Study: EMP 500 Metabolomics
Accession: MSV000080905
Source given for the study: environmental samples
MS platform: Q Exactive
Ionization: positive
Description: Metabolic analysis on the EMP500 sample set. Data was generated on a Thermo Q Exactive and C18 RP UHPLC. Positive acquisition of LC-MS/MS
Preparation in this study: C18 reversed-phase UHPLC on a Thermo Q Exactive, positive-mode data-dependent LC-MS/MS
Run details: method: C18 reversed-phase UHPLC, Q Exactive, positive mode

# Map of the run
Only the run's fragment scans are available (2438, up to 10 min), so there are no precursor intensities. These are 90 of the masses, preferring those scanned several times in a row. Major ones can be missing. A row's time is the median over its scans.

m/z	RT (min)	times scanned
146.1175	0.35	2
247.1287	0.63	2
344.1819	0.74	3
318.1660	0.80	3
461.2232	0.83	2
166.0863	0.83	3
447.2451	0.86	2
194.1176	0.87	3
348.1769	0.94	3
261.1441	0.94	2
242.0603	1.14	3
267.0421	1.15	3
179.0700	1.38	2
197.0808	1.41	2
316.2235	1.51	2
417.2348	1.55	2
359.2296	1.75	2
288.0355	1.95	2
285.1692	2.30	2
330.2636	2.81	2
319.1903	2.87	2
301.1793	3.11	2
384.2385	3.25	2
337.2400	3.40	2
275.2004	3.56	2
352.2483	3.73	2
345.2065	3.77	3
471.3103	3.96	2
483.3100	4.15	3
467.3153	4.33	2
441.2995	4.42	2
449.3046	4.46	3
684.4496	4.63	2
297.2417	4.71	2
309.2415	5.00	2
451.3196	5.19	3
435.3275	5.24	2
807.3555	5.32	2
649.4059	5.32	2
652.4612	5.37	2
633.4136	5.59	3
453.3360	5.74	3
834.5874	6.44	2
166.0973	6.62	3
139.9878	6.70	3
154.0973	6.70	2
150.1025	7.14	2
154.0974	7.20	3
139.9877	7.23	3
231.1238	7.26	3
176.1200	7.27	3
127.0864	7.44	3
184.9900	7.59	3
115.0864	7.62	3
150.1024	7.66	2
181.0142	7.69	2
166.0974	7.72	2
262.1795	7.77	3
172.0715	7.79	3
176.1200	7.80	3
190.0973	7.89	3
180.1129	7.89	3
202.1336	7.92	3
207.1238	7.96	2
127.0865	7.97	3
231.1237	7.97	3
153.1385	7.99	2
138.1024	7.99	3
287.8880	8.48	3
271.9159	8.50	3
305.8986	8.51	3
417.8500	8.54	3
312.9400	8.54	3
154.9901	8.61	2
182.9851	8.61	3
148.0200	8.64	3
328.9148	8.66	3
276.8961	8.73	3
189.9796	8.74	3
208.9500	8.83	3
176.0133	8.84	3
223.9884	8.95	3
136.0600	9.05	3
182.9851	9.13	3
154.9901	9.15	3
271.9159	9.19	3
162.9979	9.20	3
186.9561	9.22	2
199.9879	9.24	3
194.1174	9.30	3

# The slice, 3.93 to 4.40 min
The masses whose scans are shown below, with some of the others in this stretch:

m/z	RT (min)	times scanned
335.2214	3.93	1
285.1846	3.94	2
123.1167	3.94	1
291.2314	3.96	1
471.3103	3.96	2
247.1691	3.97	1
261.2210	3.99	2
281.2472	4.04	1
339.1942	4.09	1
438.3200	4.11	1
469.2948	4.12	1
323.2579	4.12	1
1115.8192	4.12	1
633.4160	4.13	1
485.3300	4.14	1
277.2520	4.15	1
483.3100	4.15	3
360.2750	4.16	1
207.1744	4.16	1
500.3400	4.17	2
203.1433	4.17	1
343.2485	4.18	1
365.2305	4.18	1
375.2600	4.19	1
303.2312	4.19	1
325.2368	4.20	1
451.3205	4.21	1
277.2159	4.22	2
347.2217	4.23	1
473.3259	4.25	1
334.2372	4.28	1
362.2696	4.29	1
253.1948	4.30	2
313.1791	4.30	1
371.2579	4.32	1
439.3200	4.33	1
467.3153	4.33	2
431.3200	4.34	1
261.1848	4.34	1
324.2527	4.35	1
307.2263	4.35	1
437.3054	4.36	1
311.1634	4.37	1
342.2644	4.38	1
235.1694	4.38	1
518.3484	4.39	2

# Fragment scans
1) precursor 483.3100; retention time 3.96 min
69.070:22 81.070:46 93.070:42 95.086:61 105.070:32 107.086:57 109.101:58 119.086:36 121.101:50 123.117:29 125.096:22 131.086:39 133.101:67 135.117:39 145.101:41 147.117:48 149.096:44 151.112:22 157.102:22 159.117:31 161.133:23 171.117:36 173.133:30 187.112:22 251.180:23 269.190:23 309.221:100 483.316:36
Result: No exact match. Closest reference: Alisol F 24-acetate, CC(=O)OC(C1CC(C)C2=C3CC(O)C4C5(C)CCC(=O)C(C)(C)C5CCC4(C)C3(C)CC2O1)C(C)(C)O ([M+H-H2O]+ 513.3575), shifted by -30.0470 (-C2H6). (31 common, 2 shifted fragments) Ion formula C30H43O5+. The link is tentative.
Assigned peaks: 69.070: C5H9+; 81.070: C6H9+; 93.070: C7H9+; 95.086: C7H11+; 105.070: C8H9+; 107.086: C8H11+; 109.101: C8H13+; 119.086: C9H11+; 123.117: C9H15+; 125.096: C8H13O+; 131.086: C10H11+; 149.096: C10H13O+; 151.112: C10H15O+; 157.102: C12H13+; 161.133: C12H17+; 171.117: C13H15+; 173.133: C13H17+; 483.316: C30H43O5+ (precursor)

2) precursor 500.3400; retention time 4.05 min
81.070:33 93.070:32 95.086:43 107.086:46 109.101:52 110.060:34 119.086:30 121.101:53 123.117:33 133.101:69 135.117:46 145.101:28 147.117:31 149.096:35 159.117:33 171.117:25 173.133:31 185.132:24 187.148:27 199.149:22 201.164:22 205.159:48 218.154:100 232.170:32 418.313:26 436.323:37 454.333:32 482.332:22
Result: Tentative composition C27H50NO5S+.
Assigned peaks: 81.070: C6H9+; 93.070: C7H9+; 95.086: C7H11+; 107.086: C8H11+; 109.101: C8H13+; 110.060: C6H8NO+; 119.086: C9H11+; 123.117: C9H15+; 149.096: C10H13O+; 171.117: C13H15+; 173.133: C13H17+; 185.132: C14H17+; 187.148: C14H19+; 199.149: C15H19+; 201.164: C15H21+; 205.159: C14H21O+; 218.154: C14H20NO+; 232.170: C15H22NO+; 418.313: C26H44NOS+; 436.323: C26H46NO2S+; 454.333: C26H48NO3S+; 482.332: C27H48NO4S+

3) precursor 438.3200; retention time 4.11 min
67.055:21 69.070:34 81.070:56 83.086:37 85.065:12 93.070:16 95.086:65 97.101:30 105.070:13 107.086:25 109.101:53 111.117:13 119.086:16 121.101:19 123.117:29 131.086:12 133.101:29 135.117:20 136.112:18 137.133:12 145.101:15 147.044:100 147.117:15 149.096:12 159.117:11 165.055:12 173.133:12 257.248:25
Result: C25H44NO5+; most likely C25H40O5 as [M+NH4]+. No structure assigned.
Assigned peaks: 67.055: C5H7+; 69.070: C5H9+; 81.070: C6H9+; 83.086: C6H11+; 85.065: C5H9O+; 93.070: C7H9+; 95.086: C7H11+; 97.101: C7H13+; 105.070: C8H9+; 107.086: C8H11+; 109.101: C8H13+; 111.117: C8H15+; 119.086: C9H11+; 123.117: C9H15+; 131.086: C10H11+; 137.133: C10H17+; 147.044: C9H7O2+; 149.096: C10H13O+; 165.055: C9H9O3+; 173.133: C13H17+; 257.248: C16H33O2+

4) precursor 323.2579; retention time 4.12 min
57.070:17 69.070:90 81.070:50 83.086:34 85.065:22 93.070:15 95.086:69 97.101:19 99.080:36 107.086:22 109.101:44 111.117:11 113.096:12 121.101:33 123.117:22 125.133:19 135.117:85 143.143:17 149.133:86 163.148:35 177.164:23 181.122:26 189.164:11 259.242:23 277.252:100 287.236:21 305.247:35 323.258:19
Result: C20H35O3+; most likely C20H34O3 as [M+H]+. No structure assigned.
Assigned peaks: 57.070: C4H9+; 69.070: C5H9+; 81.070: C6H9+; 83.086: C6H11+; 85.065: C5H9O+; 93.070: C7H9+; 95.086: C7H11+; 97.101: C7H13+; 99.080: C6H11O+; 107.086: C8H11+; 109.101: C8H13+; 111.117: C8H15+; 113.096: C7H13O+; 123.117: C9H15+; 125.133: C9H17+; 143.143: C9H19O+; 149.133: C11H17+; 163.148: C12H19+; 177.164: C13H21+; 181.122: C11H17O2+; 189.164: C14H21+; 259.242: C19H31+; 277.252: C19H33O+; 287.236: C20H31O+; 305.247: C20H33O2+; 323.258: C20H35O3+ (precursor)
Candidates for C20H34O3 [M+H]+, with the chance of each: Imbricatolic Acid, C=C1CCC2C(C)(C(=O)O)CCCC2(C)C1CCC(C)CCO: 13%; not listed: 87%

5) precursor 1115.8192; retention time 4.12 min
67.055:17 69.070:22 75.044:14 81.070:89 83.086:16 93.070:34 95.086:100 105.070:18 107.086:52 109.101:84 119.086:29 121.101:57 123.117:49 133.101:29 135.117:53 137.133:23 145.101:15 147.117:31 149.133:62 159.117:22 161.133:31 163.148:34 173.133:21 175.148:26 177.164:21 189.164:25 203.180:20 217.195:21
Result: Small ions: 173.133 C13H17+, 163.148 C12H19+, 161.133 C12H17+, 149.133 C11H17+, 137.133 C10H17+, 123.117 C9H15+, 119.086 C9H11+, 109.101 C8H13+, 107.086 C8H11+, 105.070 C8H9+, 95.086 C7H11+, 93.070 C7H9+, 83.086 C6H11+, 81.070 C6H9+, 75.044 C3H7O2+, 69.070 C5H9+, 67.055 C5H7+. No confident formula. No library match.

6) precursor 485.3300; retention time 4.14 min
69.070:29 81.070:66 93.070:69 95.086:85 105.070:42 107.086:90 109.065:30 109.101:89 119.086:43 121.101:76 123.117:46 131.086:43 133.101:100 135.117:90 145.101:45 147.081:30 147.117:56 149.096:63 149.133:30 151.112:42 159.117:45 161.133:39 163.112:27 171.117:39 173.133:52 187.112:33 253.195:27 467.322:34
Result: Losses from the precursor: H2O to 467.322. Tentative formulas, best first: C23H49O10+, score 0.56; C27H49O5S+, score 0.30. If right, neutral C23H48O10, [M+H]+. Assuming C23H49O10+: assigned ions: 467.322 C23H47O9+, 253.195 C19H25+, 187.112 C13H15O+, 173.133 C13H17+, 171.117 C13H15+, 163.112 C11H15O+, 161.133 C12H17+, 151.112 C10H15O+, 149.133 C11H17+, 149.096 C10H13O+, 147.081 C10H11O+, 131.086 C10H11+, 123.117 C9H15+, 119.086 C9H11+, 109.101 C8H13+, 109.065 C7H9O+, 107.086 C8H11+, 105.070 C8H9+, 95.086 C7H11+, 93.070 C7H9+, 81.070 C6H9+, 69.070 C5H9+. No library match.

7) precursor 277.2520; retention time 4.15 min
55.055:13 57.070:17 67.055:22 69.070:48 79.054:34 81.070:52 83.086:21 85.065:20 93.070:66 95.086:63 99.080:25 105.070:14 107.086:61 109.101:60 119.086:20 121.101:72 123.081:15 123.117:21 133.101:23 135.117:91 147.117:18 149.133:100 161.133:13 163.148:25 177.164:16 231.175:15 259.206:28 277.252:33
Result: The ion is C19H33O+.
Assigned peaks: 55.055: C4H7+; 57.070: C4H9+; 67.055: C5H7+; 69.070: C5H9+; 79.054: C6H7+; 81.070: C6H9+; 83.086: C6H11+; 85.065: C5H9O+; 93.070: C7H9+; 95.086: C7H11+; 99.080: C6H11O+; 105.070: C8H9+; 107.086: C8H11+; 109.101: C8H13+; 119.086: C9H11+; 123.081: C8H11O+; 123.117: C9H15+; 149.133: C11H17+; 161.133: C12H17+; 163.148: C12H19+; 177.164: C13H21+; 277.252: C19H33O+ (precursor)
Candidates, with the chance of each: CCCCCC(O)C=CC=CCCCCCCCC(C)=O as [M+H-H2O]+ (in silico): 12%; 5alpha-Androstan-3beta-ol, CC12CCCC1C1CCC3CC(O)CCC3(C)C1CC2 as [M+H]+: 3%; not listed: 85%

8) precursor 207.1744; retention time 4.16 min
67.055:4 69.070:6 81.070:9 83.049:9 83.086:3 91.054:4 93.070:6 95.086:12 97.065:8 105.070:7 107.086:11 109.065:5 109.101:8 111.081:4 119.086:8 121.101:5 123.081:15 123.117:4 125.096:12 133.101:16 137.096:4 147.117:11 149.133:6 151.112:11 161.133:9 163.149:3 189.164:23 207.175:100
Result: The ion is C14H23O+.
Assigned peaks: 67.055: C5H7+; 69.070: C5H9+; 81.070: C6H9+; 83.049: C5H7O+; 83.086: C6H11+; 91.054: C7H7+; 93.070: C7H9+; 95.086: C7H11+; 97.065: C6H9O+; 105.070: C8H9+; 107.086: C8H11+; 109.065: C7H9O+; 109.101: C8H13+; 111.081: C7H11O+; 119.086: C9H11+; 123.081: C8H11O+; 123.117: C9H15+; 125.096: C8H13O+; 137.096: C9H13O+; 149.133: C11H17+; 151.112: C10H15O+; 161.133: C12H17+; 163.149: C12H19+; 189.164: C14H21+; 207.175: C14H23O+ (precursor)

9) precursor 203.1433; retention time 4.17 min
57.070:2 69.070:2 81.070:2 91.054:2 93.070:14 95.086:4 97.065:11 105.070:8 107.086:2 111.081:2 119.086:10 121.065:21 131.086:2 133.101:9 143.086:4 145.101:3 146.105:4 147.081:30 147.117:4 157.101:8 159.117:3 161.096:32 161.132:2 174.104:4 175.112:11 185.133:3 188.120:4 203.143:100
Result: The ion is C14H19O+.
Assigned peaks: 57.070: C4H9+; 69.070: C5H9+; 81.070: C6H9+; 91.054: C7H7+; 93.070: C7H9+; 95.086: C7H11+; 97.065: C6H9O+; 105.070: C8H9+; 107.086: C8H11+; 111.081: C7H11O+; 119.086: C9H11+; 121.065: C8H9O+; 131.086: C10H11+; 143.086: C11H11+; 147.081: C10H11O+; 157.101: C12H13+; 161.096: C11H13O+; 161.132: C12H17+; 174.104: C12H14O+•; 175.112: C12H15O+; 185.133: C14H17+; 188.120: C13H16O+•; 203.143: C14H19O+ (precursor)

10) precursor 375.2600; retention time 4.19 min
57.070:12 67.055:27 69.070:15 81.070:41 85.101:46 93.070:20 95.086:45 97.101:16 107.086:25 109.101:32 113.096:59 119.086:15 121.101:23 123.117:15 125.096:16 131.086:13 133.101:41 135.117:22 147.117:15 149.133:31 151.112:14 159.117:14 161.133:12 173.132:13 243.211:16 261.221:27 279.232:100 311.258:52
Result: Tentative formulas, best first: C17H35N4O5+, score 0.55. If right, neutral C17H34N4O5, [M+H]+. Assuming C17H35N4O5+: peaks explained: 173.132 C13H17+, 161.133 C12H17+, 151.112 C10H15O+, 149.133 C11H17+, 131.086 C10H11+, 125.096 C8H13O+, 123.117 C9H15+, 119.086 C9H11+, 113.096 C7H13O+, 109.101 C8H13+, 107.086 C8H11+, 97.101 C7H13+, 95.086 C7H11+, 93.070 C7H9+, 85.101 C6H13+, 81.070 C6H9+, 69.070 C5H9+, 67.055 C5H7+, 57.070 C4H9+. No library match.

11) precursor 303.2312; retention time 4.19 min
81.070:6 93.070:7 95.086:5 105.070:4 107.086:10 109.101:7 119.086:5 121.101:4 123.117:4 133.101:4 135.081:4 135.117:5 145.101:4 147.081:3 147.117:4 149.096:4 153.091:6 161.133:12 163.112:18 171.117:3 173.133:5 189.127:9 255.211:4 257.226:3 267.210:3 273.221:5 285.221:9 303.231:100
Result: The ion is C20H31O2+.
Assigned peaks: 81.070: C6H9+; 93.070: C7H9+; 95.086: C7H11+; 105.070: C8H9+; 107.086: C8H11+; 109.101: C8H13+; 119.086: C9H11+; 123.117: C9H15+; 135.081: C9H11O+; 147.081: C10H11O+; 149.096: C10H13O+; 153.091: C9H13O2+; 161.133: C12H17+; 163.112: C11H15O+; 171.117: C13H15+; 173.133: C13H17+; 189.127: C13H17O+; 255.211: C19H27+; 257.226: C19H29+; 267.210: C20H27+; 273.221: C19H29O+; 285.221: C20H29O+; 303.231: C20H31O2+ (precursor)

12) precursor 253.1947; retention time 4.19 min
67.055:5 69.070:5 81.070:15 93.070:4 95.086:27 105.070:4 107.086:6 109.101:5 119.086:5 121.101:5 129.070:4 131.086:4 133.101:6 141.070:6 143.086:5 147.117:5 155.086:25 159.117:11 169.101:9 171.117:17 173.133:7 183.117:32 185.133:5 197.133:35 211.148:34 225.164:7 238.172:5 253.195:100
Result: The ion is C19H25+.
Assigned peaks: 67.055: C5H7+; 69.070: C5H9+; 81.070: C6H9+; 93.070: C7H9+; 95.086: C7H11+; 105.070: C8H9+; 107.086: C8H11+; 109.101: C8H13+; 119.086: C9H11+; 129.070: C10H9+; 131.086: C10H11+; 141.070: C11H9+; 143.086: C11H11+; 155.086: C12H11+; 169.101: C13H13+; 171.117: C13H15+; 173.133: C13H17+; 183.117: C14H15+; 185.133: C14H17+; 197.133: C15H17+; 211.148: C16H19+; 225.164: C17H21+; 238.172: C18H22+•; 253.195: C19H25+ (precursor)

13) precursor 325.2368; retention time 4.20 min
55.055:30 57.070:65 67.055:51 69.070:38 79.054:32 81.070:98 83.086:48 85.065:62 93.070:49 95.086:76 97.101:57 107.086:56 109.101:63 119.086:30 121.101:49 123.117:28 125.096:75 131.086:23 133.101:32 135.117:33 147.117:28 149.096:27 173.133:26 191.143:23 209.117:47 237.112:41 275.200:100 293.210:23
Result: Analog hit: FA 18:2;O | [M+H]+ | delta +27.9949 | +CO. 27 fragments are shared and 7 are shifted. Ion C19H33O4+, neutral C19H32O4. The link is tentative.
Assigned peaks: 55.055: C4H7+; 57.070: C4H9+; 67.055: C5H7+; 69.070: C5H9+; 79.054: C6H7+; 81.070: C6H9+; 83.086: C6H11+; 85.065: C5H9O+; 93.070: C7H9+; 95.086: C7H11+; 97.101: C7H13+; 107.086: C8H11+; 109.101: C8H13+; 119.086: C9H11+; 123.117: C9H15+; 125.096: C8H13O+; 131.086: C10H11+; 149.096: C10H13O+; 173.133: C13H17+; 191.143: C13H19O+

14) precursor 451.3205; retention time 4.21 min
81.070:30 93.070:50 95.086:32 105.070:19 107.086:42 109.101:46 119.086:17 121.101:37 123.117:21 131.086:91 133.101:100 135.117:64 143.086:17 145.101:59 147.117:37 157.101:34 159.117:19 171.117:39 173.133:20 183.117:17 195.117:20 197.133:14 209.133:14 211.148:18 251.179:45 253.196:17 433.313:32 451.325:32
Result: The ion is C30H43O3+.
Assigned peaks: 81.070: C6H9+; 93.070: C7H9+; 95.086: C7H11+; 105.070: C8H9+; 107.086: C8H11+; 109.101: C8H13+; 119.086: C9H11+; 123.117: C9H15+; 131.086: C10H11+; 143.086: C11H11+; 157.101: C12H13+; 171.117: C13H15+; 173.133: C13H17+; 183.117: C14H15+; 195.117: C15H15+; 197.133: C15H17+; 209.133: C16H17+; 211.148: C16H19+; 251.179: C19H23+; 253.196: C19H25+; 451.325: C30H43O3+ (precursor)

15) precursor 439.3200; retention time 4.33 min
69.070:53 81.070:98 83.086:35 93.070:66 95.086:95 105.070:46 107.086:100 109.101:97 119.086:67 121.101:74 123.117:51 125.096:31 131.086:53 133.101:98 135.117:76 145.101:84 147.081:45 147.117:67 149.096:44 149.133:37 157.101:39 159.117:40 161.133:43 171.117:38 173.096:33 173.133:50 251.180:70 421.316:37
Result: The ion is C29H43O3+.
Assigned peaks: 69.070: C5H9+; 81.070: C6H9+; 83.086: C6H11+; 93.070: C7H9+; 95.086: C7H11+; 105.070: C8H9+; 107.086: C8H11+; 109.101: C8H13+; 119.086: C9H11+; 123.117: C9H15+; 125.096: C8H13O+; 131.086: C10H11+; 147.081: C10H11O+; 149.096: C10H13O+; 149.133: C11H17+; 157.101: C12H13+; 161.133: C12H17+; 171.117: C13H15+; 173.096: C12H13O+; 173.133: C13H17+; 251.180: C19H23+

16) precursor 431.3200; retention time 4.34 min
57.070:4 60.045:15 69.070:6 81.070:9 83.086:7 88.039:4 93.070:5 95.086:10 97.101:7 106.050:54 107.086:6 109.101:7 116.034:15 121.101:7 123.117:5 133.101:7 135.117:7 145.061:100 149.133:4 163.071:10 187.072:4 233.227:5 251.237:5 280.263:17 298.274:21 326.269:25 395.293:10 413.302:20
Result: Small ions: 145.061 C5H9N2O3+, 116.034 C4H6NO3+, 109.101 C8H13+, 107.086 C8H11+, 106.050 C3H8NO3+, 97.101 C7H13+, 95.086 C7H11+, 83.086 C6H11+, 81.070 C6H9+, 69.070 C5H9+, 60.045 C2H6NO+. No confident formula. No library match.

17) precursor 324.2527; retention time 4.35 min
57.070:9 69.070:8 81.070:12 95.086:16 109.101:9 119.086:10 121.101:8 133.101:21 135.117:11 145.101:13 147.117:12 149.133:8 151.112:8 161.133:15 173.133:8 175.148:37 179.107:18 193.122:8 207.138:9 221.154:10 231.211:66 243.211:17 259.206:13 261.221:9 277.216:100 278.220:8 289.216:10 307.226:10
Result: The ion is C19H34NO3+.
Assigned peaks: 57.070: C4H9+; 69.070: C5H9+; 81.070: C6H9+; 95.086: C7H11+; 109.101: C8H13+; 119.086: C9H11+; 149.133: C11H17+; 151.112: C10H15O+; 161.133: C12H17+; 173.133: C13H17+; 175.148: C13H19+; 179.107: C11H15O2+; 193.122: C12H17O2+; 207.138: C13H19O2+; 221.154: C14H21O2+; 231.211: C17H27+; 243.211: C18H27+; 259.206: C18H27O+; 261.221: C18H29O+; 277.216: C18H29O2+; 289.216: C19H29O2+; 307.226: C19H31O3+

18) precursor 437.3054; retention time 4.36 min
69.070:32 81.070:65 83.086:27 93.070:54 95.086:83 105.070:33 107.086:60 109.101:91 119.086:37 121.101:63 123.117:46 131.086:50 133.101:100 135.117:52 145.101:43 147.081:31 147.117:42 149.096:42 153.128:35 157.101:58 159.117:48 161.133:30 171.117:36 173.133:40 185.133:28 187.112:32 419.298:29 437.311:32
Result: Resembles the [M+H-H2O]+ spectrum of enoxolone (CC1(C(=O)O)CCC2(C)CCC3(C)C(=CC(=O)C4C5(C)CCC(O)C(C)(C)C5CCC43C)C2C1, m/z 453.3363); the precursor differs by -CH4. 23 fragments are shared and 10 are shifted. That gives C29H41O3+. The scaffold is a hypothesis.
Assigned peaks: 69.070: C5H9+; 81.070: C6H9+; 83.086: C6H11+; 93.070: C7H9+; 95.086: C7H11+; 105.070: C8H9+; 107.086: C8H11+; 109.101: C8H13+; 119.086: C9H11+; 123.117: C9H15+; 131.086: C10H11+; 147.081: C10H11O+; 149.096: C10H13O+; 157.101: C12H13+; 161.133: C12H17+; 171.117: C13H15+; 173.133: C13H17+; 185.133: C14H17+

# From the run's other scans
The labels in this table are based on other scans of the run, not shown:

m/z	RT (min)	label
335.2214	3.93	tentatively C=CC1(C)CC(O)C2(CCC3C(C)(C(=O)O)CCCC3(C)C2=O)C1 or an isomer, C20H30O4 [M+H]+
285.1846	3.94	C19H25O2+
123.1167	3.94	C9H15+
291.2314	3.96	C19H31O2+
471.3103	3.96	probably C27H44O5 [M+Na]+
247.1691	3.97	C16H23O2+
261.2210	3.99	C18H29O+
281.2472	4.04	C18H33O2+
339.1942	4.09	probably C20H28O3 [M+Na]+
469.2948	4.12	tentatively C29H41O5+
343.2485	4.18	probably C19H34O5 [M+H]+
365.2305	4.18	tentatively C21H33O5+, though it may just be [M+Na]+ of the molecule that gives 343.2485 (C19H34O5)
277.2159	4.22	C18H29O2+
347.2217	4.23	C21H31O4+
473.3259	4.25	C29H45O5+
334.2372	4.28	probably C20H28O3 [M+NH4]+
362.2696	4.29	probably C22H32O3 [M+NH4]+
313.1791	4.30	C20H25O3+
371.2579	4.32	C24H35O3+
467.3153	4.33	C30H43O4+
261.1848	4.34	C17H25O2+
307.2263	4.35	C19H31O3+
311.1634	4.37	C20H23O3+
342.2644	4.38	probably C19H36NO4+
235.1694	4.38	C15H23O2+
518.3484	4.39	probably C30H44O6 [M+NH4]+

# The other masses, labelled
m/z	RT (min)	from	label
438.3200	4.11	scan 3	probably C25H40O5 [M+NH4]+
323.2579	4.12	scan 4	probably C20H34O3 [M+H]+
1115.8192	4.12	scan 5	unlabelled
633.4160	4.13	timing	probably [2M+H]+ of the molecule that gives 339.1942 (C20H28O3)
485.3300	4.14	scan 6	unlabelled
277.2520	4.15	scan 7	C19H33O+
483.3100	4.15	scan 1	C30H43O5+
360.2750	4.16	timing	probably [M+NH4]+ of the molecule that gives 343.2485 (C19H34O5)
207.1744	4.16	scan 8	C14H23O+
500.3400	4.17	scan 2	tentatively C27H50NO5S+
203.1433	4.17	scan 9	C14H19O+
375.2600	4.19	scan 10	unlabelled
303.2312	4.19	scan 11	C20H31O2+
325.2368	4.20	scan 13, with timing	probably [M+H-H2O]+ of the molecule that gives 343.2485 (C19H34O5)
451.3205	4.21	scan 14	C30H43O3+
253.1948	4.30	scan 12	C19H25+
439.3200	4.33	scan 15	C29H43O3+
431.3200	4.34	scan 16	unlabelled
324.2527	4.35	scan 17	C19H34NO3+
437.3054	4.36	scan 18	C29H41O3+

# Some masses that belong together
- At 4.09 min, 2 masses probably come from one molecule, C20H28O3: 339.1942 [M+Na]+ and 633.4160 [2M+H]+.
- At 4.18 min, 3 masses probably come from one molecule, C19H34O5: 343.2485 [M+H]+, 360.2750 [M+NH4]+ and 325.2368 [M+H-H2O]+.